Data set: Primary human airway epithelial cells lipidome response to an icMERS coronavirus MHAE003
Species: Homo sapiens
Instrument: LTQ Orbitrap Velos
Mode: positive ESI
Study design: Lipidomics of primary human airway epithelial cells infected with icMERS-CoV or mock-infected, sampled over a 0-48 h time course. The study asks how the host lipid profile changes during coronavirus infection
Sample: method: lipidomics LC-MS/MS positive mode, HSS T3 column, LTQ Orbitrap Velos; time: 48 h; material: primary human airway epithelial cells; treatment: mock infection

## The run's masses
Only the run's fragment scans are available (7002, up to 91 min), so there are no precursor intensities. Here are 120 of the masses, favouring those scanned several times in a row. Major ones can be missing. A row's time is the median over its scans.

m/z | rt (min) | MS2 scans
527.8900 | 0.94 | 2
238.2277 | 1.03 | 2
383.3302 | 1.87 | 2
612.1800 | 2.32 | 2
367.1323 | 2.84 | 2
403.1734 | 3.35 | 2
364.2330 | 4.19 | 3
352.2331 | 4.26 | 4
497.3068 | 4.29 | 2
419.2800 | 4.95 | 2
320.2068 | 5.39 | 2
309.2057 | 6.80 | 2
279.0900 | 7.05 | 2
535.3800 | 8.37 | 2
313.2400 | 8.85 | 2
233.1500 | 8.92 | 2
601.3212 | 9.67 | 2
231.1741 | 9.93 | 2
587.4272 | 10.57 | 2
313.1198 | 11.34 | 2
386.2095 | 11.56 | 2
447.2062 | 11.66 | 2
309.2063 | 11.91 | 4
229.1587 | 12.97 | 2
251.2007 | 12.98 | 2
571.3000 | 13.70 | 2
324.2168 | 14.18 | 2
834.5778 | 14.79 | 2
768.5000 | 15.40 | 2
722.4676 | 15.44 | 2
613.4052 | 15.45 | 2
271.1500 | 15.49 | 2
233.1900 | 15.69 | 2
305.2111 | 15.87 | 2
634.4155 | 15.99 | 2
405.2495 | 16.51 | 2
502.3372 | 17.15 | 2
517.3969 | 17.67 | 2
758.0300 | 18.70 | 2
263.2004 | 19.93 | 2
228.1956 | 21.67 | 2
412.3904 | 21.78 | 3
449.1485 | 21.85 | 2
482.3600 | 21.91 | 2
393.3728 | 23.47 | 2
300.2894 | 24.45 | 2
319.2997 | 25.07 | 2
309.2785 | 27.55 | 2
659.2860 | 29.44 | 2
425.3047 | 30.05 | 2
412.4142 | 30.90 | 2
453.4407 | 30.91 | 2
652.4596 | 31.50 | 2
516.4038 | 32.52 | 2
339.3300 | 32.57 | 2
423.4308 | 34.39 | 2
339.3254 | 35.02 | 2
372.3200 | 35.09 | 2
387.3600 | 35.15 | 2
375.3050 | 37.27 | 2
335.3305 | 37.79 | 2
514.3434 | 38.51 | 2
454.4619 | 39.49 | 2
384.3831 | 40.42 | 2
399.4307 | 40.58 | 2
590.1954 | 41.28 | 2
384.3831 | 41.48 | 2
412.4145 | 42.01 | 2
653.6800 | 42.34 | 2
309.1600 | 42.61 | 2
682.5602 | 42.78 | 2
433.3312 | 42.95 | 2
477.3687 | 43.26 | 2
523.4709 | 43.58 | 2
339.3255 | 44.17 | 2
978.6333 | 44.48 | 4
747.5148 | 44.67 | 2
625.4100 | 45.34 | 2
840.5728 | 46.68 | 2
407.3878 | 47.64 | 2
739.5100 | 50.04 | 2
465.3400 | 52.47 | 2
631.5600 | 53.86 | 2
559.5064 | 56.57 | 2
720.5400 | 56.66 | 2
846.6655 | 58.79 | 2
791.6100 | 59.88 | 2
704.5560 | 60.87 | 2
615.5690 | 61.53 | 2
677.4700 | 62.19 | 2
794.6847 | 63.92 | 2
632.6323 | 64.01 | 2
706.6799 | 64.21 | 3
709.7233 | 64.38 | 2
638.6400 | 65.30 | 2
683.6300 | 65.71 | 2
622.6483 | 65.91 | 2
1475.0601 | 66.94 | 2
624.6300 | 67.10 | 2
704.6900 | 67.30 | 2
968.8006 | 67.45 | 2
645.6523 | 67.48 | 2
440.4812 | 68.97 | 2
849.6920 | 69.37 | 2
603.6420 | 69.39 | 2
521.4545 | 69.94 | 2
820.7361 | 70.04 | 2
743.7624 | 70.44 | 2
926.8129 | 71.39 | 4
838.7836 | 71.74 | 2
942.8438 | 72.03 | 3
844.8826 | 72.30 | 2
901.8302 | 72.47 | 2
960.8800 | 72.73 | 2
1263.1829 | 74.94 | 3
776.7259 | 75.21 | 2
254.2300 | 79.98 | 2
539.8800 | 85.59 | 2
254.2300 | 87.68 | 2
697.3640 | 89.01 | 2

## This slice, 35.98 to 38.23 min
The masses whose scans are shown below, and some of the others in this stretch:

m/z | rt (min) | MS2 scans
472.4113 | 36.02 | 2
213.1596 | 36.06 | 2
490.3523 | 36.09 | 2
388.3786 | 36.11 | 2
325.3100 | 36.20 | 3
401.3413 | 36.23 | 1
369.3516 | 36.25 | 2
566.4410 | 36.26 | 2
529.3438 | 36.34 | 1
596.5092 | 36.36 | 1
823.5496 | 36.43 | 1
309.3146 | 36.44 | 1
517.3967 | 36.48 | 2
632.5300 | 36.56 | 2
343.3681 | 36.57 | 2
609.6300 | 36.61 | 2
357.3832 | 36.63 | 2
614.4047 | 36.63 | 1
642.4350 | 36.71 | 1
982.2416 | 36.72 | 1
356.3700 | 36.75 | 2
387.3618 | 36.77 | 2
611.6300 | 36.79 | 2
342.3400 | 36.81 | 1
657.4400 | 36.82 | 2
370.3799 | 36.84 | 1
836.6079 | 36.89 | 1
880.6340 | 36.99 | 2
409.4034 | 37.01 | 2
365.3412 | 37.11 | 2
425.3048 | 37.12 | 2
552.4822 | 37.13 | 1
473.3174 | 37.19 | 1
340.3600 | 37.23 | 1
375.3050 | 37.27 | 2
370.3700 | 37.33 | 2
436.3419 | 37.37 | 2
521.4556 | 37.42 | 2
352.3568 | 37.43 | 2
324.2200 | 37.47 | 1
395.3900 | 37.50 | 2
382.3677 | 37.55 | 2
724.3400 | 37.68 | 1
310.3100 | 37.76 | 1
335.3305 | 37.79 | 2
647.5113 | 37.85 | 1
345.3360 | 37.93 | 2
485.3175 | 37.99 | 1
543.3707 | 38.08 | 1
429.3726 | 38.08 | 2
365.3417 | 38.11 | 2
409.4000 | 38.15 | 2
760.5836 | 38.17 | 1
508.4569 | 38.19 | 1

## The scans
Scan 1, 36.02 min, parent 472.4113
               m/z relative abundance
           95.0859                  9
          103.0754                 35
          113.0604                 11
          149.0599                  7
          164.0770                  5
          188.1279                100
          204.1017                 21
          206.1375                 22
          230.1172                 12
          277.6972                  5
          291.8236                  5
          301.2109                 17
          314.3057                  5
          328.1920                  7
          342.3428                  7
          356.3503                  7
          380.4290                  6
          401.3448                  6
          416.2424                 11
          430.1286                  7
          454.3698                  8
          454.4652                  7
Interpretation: Low-mass fragments fit 113.0604 C6H9O2+, 95.0859 C7H11+. No formula scored well. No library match.

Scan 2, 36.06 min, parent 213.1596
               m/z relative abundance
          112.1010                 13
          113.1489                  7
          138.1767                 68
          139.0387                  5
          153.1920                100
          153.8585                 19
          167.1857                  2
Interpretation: Ion formula C11H21N2O2+; adduct and structure open. A better scan would help confirm this. Some main peaks are unassigned, so the spectrum may be mixed.

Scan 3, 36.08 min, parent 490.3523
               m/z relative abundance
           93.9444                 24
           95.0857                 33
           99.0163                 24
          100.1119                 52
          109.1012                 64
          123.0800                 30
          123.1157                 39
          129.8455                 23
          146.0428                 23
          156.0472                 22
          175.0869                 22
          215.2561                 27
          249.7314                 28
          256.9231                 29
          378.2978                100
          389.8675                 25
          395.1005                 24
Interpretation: Tentative composition C29H48NO5+.

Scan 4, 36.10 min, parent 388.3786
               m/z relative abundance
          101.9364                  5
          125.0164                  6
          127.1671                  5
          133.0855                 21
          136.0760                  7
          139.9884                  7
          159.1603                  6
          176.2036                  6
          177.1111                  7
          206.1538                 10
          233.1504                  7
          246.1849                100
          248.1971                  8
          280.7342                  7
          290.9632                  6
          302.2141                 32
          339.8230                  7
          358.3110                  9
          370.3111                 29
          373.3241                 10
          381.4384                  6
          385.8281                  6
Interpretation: Low-mass fragments fit 159.1603 C7H19N4+, 136.0760 C8H10NO+. No formula scored well. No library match.

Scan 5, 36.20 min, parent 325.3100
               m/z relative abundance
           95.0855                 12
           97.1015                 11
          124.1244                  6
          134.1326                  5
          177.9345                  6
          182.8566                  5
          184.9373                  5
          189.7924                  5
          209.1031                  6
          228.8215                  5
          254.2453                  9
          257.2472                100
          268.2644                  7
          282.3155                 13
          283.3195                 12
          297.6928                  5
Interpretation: Neutral losses: C5H8 to 257.2472. Low-mass fragments fit 97.1015 C7H13+, 95.0855 C7H11+. Formula candidates: C21H41O2+ 0.27. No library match.

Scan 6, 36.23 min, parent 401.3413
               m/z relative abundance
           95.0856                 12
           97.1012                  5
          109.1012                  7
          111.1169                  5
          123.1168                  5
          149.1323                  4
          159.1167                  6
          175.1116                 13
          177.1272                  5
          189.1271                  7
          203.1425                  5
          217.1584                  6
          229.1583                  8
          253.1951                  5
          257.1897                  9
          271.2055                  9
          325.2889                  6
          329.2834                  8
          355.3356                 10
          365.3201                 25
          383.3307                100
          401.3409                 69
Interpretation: Ion formula C27H45O2+; adduct and structure open. (p = 1.00). Likely class: Steroids and steroid derivatives.
Assigned peaks: 95.0856: C7H11+; 97.1012: C7H13+; 109.1012: C8H13+; 111.1169: C8H15+; 123.1168: C9H15+; 149.1323: C11H17+; 159.1167: C12H15+; 175.1116: C12H15O+; 177.1272: C12H17O+; 189.1271: C13H17O+; 203.1425: C14H19O+; 217.1584: C15H21O+; 229.1583: C16H21O+; 257.1897: C18H25O+; 271.2055: C19H27O+; 325.2889: C24H37+; 329.2834: C23H37O+; 355.3356: C26H43+; 365.3201: C27H41+; 383.3307: C27H43O+; 401.3409: C27H45O2+ precursor

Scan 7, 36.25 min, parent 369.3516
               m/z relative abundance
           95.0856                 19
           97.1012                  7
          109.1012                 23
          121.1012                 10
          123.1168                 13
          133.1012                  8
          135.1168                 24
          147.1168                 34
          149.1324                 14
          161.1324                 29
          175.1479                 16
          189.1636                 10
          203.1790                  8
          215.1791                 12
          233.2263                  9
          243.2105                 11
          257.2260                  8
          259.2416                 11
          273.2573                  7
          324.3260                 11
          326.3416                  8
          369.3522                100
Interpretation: Ion formula C27H45+; adduct and structure open. (p = 1.00). Likely class: Steroids and steroid derivatives.
Assigned peaks: 95.0856: C7H11+; 97.1012: C7H13+; 109.1012: C8H13+; 121.1012: C9H13+; 123.1168: C9H15+; 133.1012: C10H13+; 135.1168: C10H15+; 147.1168: C11H15+; 149.1324: C11H17+; 161.1324: C12H17+; 175.1479: C13H19+; 189.1636: C14H21+; 203.1790: C15H23+; 215.1791: C16H23+; 233.2263: C17H29+; 243.2105: C18H27+; 257.2260: C19H29+; 259.2416: C19H31+; 273.2573: C20H33+; 369.3522: C27H45+ precursor

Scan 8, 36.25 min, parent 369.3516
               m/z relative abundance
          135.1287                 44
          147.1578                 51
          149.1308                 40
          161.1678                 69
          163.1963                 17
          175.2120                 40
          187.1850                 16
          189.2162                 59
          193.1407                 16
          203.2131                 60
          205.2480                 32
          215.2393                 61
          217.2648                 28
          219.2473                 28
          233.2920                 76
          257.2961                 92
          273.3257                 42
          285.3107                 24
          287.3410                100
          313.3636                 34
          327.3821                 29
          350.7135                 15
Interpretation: Ion formula C27H45+; adduct and structure open. A better scan would help confirm this. Some main peaks are unassigned, so the spectrum may be mixed.

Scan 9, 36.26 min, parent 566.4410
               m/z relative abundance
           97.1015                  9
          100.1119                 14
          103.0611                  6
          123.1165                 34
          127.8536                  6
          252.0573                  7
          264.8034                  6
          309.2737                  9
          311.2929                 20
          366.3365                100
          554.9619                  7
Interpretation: Tentative composition C33H60NO6+. (p = 0.83).
Assigned peaks: 97.1015: C7H13+; 100.1119: C6H14N+; 123.1165: C9H15+; 311.2929: C20H39O2+; 366.3365: C23H44NO2+

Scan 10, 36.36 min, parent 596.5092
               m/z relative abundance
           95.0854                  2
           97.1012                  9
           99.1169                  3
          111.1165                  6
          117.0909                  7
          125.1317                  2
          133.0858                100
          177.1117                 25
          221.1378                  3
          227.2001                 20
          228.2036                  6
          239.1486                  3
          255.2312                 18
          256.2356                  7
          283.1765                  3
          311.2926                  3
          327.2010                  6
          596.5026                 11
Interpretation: Tentatively CCCCCCCCCCCCCCCCCCOCCOCCOCCOCCOCCOCCOCCO or a related isomer (C32H66O8, [M+NH4]+). (p = 0.65). Likely class: Organooxygen compounds.
Assigned peaks: 97.1012: C7H13+; 111.1165: C8H15+; 117.0909: C6H13O2+; 227.2001: C14H27O2+; 255.2312: C16H31O2+; 327.2010: C14H31O8+; 596.5026: C32H70NO8+ precursor

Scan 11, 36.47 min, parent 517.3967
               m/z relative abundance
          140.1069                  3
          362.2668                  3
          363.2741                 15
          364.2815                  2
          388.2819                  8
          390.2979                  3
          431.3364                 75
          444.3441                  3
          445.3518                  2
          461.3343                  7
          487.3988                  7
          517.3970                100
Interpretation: Formula candidates: C26H53N4O6+ 0.09. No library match.

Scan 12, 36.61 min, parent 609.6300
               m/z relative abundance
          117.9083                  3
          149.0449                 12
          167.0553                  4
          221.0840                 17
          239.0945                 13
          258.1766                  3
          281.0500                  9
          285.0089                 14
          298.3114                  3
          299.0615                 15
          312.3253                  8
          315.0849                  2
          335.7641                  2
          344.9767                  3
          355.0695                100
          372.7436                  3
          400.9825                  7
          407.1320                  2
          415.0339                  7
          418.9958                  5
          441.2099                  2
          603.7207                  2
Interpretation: Likely siloxane background ion. (p = 0.95)

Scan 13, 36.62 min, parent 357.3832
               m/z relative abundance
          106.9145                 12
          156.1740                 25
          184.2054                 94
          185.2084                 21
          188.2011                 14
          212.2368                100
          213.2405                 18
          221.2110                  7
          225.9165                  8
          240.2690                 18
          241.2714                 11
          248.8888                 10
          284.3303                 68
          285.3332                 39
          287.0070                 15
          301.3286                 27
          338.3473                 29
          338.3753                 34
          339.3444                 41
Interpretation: Low-mass fragments fit 156.1740 C10H22N+. Formula candidates: C22H49N2O+ 0.35. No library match.

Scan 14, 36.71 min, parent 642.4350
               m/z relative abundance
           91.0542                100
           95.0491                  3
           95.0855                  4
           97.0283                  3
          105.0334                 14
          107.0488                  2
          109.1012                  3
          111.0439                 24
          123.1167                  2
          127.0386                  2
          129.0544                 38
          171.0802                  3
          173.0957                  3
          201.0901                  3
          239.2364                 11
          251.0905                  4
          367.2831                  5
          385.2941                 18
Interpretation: Ion C38H60NO7+, likely [M+NH4]+ of C38H56O7; structure open. (p = 0.94).
Assigned peaks: 91.0542: C7H7+; 105.0334: C7H5O+; 111.0439: C6H7O2+; 129.0544: C6H9O3+; 239.2364: C16H31O+; 251.0905: C13H15O5+; 367.2831: C22H39O4+; 385.2941: C22H41O5+
Ranked candidates for C38H56O7 [M+NH4]+: CCCCCCCCCCCCCCCCCC(=O)OCC(O)C1OC(c2ccccc2)OC2COC(c3ccccc3)OC21, p=0.06; CC(C)CCCCCCCCCCCCCCC(=O)OCC(O)C1OC(c2ccccc2)OC2COC(c3ccccc3)OC21, p=0.04; something else, p=0.90

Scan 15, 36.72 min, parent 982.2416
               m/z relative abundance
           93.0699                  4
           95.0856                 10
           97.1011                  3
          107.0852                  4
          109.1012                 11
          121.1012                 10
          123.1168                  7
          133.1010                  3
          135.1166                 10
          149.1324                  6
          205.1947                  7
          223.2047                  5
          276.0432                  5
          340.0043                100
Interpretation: Low-mass fragments fit 149.1324 C11H17+, 135.1166 C10H15+, 123.1168 C9H15+, 121.1012 C9H13+, 109.1012 C8H13+, 95.0856 C7H11+. No formula scored well. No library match.

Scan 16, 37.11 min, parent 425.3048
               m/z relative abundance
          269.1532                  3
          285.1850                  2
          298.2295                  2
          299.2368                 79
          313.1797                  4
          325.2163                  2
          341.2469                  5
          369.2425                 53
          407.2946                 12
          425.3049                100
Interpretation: Ion formula C28H41O3+; adduct and structure open. (p = 0.94).
Assigned peaks: 299.2368: C21H31O+; 313.1797: C20H25O3+; 341.2469: C23H33O2+; 369.2425: C24H33O3+; 407.2946: C28H39O2+; 425.3049: C28H41O3+ precursor

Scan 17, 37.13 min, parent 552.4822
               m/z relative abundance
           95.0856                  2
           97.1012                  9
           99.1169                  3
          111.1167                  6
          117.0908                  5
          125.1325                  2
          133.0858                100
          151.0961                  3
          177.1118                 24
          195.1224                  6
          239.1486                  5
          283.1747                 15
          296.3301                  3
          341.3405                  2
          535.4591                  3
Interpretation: Tentatively CCCCCCCCCCCCCCCCCCOCCOCCOCCOCCOCCOCCO or a related isomer (C30H62O7, [M+NH4]+). (p = 0.56). Likely class: Organooxygen compounds.
Assigned peaks: 97.1012: C7H13+; 111.1167: C8H15+; 117.0908: C6H13O2+; 195.1224: C8H19O5+; 239.1486: C10H23O6+; 283.1747: C12H27O7+

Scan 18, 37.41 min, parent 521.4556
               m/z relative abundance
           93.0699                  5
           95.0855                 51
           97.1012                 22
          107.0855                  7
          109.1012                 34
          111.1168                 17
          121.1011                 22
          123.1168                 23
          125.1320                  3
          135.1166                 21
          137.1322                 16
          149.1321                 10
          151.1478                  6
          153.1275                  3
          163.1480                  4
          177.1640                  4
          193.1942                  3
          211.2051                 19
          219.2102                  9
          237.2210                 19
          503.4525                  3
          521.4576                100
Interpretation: Ion C33H61O4+, likely [M+H-H2O]+ of C33H62O5; structure open. (p = 0.95).
Assigned peaks: 93.0699: C7H9+; 95.0855: C7H11+; 97.1012: C7H13+; 107.0855: C8H11+; 109.1012: C8H13+; 111.1168: C8H15+; 121.1011: C9H13+; 123.1168: C9H15+; 125.1320: C9H17+; 135.1166: C10H15+; 137.1322: C10H17+; 149.1321: C11H17+; 151.1478: C11H19+; 153.1275: C10H17O+; 163.1480: C12H19+; 177.1640: C13H21+; 193.1942: C14H25+; 211.2051: C14H27O+; 219.2102: C16H27+; 237.2210: C16H29O+; 521.4576: C33H61O4+ precursor

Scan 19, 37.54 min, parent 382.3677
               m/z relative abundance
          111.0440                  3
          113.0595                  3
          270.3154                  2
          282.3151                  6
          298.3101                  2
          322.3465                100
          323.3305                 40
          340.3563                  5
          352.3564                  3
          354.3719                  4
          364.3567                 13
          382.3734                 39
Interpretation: Ion C24H48NO2+, likely [M+H]+ of C24H47NO2; structure open. (p = 0.94).
Assigned peaks: 282.3151: C19H40N+; 322.3465: C22H44N+; 323.3305: C22H43O+; 340.3563: C22H46NO+; 364.3567: C24H46NO+

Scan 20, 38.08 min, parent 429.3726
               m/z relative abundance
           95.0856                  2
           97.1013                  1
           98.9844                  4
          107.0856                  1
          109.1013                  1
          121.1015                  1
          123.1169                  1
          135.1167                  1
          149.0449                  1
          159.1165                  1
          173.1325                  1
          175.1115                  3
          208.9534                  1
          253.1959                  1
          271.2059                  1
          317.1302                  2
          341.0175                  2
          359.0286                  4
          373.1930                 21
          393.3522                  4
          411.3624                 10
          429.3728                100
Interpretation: Ion C29H49O2+, likely [M+H]+ of C29H48O2; structure open.

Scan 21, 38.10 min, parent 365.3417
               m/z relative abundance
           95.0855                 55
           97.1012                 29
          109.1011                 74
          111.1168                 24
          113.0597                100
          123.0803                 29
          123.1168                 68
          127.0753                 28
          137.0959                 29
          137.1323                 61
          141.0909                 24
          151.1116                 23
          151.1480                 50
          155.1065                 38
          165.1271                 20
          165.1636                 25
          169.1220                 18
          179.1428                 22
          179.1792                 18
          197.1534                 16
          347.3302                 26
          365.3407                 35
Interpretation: Ion formula C24H45O2+; adduct and structure open. (p = 0.96).
Assigned peaks: 95.0855: C7H11+; 97.1012: C7H13+; 109.1011: C8H13+; 111.1168: C8H15+; 113.0597: C6H9O2+; 123.0803: C8H11O+; 123.1168: C9H15+; 127.0753: C7H11O2+; 137.0959: C9H13O+; 137.1323: C10H17+; 141.0909: C8H13O2+; 151.1116: C10H15O+; 151.1480: C11H19+; 155.1065: C9H15O2+; 165.1271: C11H17O+; 165.1636: C12H21+; 169.1220: C10H17O2+; 179.1428: C12H19O+; 179.1792: C13H23+; 197.1534: C12H21O2+; 347.3302: C24H43O+; 365.3407: C24H45O2+ precursor

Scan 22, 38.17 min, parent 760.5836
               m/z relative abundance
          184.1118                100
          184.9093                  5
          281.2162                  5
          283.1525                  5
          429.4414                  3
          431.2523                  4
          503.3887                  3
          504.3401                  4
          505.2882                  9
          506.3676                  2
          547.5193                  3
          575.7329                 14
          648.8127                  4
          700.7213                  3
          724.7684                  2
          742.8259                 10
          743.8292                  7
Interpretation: Ion formula C42H83NO8P+; adduct and structure open. (p = 0.93). Likely class: Glycerophospholipids.
Assigned peaks: 184.1118: C13H14N+; 283.1525: C15H23O5+

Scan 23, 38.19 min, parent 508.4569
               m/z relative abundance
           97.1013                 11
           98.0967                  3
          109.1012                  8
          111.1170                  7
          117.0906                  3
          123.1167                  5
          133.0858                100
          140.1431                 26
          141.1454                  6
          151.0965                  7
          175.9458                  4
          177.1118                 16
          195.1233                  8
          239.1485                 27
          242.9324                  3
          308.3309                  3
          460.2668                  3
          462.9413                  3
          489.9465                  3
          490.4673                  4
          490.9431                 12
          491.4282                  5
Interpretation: Ion formula C28H62NO6+; adduct and structure open. (p = 0.99). Likely class: Organooxygen compounds.
Assigned peaks: 97.1013: C7H13+; 109.1012: C8H13+; 111.1170: C8H15+; 123.1167: C9H15+; 151.0965: C6H15O4+; 195.1233: C8H19O5+; 239.1485: C10H23O6+; 491.4282: C28H59O6+

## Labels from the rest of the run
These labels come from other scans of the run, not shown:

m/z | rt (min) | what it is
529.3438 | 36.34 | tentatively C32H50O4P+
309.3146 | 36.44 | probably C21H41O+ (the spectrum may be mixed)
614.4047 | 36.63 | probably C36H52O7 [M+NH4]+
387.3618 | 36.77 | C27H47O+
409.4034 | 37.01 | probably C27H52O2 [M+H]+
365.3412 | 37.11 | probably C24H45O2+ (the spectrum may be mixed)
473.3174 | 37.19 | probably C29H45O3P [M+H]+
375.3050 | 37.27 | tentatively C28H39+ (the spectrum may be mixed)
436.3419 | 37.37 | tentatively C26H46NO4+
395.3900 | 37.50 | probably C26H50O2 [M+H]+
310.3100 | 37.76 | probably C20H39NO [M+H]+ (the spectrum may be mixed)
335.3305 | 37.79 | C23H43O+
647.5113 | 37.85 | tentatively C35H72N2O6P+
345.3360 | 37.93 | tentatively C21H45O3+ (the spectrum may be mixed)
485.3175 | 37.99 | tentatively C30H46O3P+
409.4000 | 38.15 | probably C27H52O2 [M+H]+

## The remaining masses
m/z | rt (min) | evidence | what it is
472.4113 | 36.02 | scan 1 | unknown
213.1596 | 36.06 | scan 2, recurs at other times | probably C11H21N2O2+ (the spectrum may be mixed) (perhaps background, or a peak's tail)
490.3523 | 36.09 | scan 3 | tentatively C29H48NO5+
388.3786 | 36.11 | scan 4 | unknown
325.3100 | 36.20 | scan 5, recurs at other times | unknown (perhaps background, or a peak's tail)
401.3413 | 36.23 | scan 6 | C27H45O2+
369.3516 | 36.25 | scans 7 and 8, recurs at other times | C27H45+ (perhaps background, or a peak's tail)
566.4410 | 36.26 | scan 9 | tentatively C33H60NO6+
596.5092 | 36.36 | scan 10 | tentatively CCCCCCCCCCCCCCCCCCOCCOCCOCCOCCOCCOCCOCCO or an isomer, C32H66O8 [M+NH4]+, usually a lab contaminant
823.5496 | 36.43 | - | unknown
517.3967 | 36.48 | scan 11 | unknown
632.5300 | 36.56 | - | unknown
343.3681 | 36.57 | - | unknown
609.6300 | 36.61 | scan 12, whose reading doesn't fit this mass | unknown
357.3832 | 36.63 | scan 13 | unknown
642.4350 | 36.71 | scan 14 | probably C38H56O7 [M+NH4]+
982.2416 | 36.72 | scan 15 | unknown
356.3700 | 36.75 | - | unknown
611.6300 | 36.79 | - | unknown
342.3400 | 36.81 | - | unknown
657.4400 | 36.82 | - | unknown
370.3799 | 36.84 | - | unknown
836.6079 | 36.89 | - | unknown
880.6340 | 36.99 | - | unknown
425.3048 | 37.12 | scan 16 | C28H41O3+
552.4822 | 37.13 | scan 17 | tentatively CCCCCCCCCCCCCCCCCCOCCOCCOCCOCCOCCOCCO or an isomer, C30H62O7 [M+NH4]+, usually a lab contaminant
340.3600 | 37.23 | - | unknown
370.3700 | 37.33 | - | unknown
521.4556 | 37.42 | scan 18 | probably C33H62O5 [M+H-H2O]+
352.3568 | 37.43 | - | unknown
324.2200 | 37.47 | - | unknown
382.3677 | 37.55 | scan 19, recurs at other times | probably C24H47NO2 [M+H]+ (perhaps background, or a peak's tail)
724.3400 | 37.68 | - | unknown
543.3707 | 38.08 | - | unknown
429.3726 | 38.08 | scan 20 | probably C29H48O2 [M+H]+
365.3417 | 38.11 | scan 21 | C24H45O2+
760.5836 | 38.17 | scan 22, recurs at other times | C42H83NO8P+ (perhaps background, or a peak's tail)
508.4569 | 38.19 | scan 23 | C28H62NO6+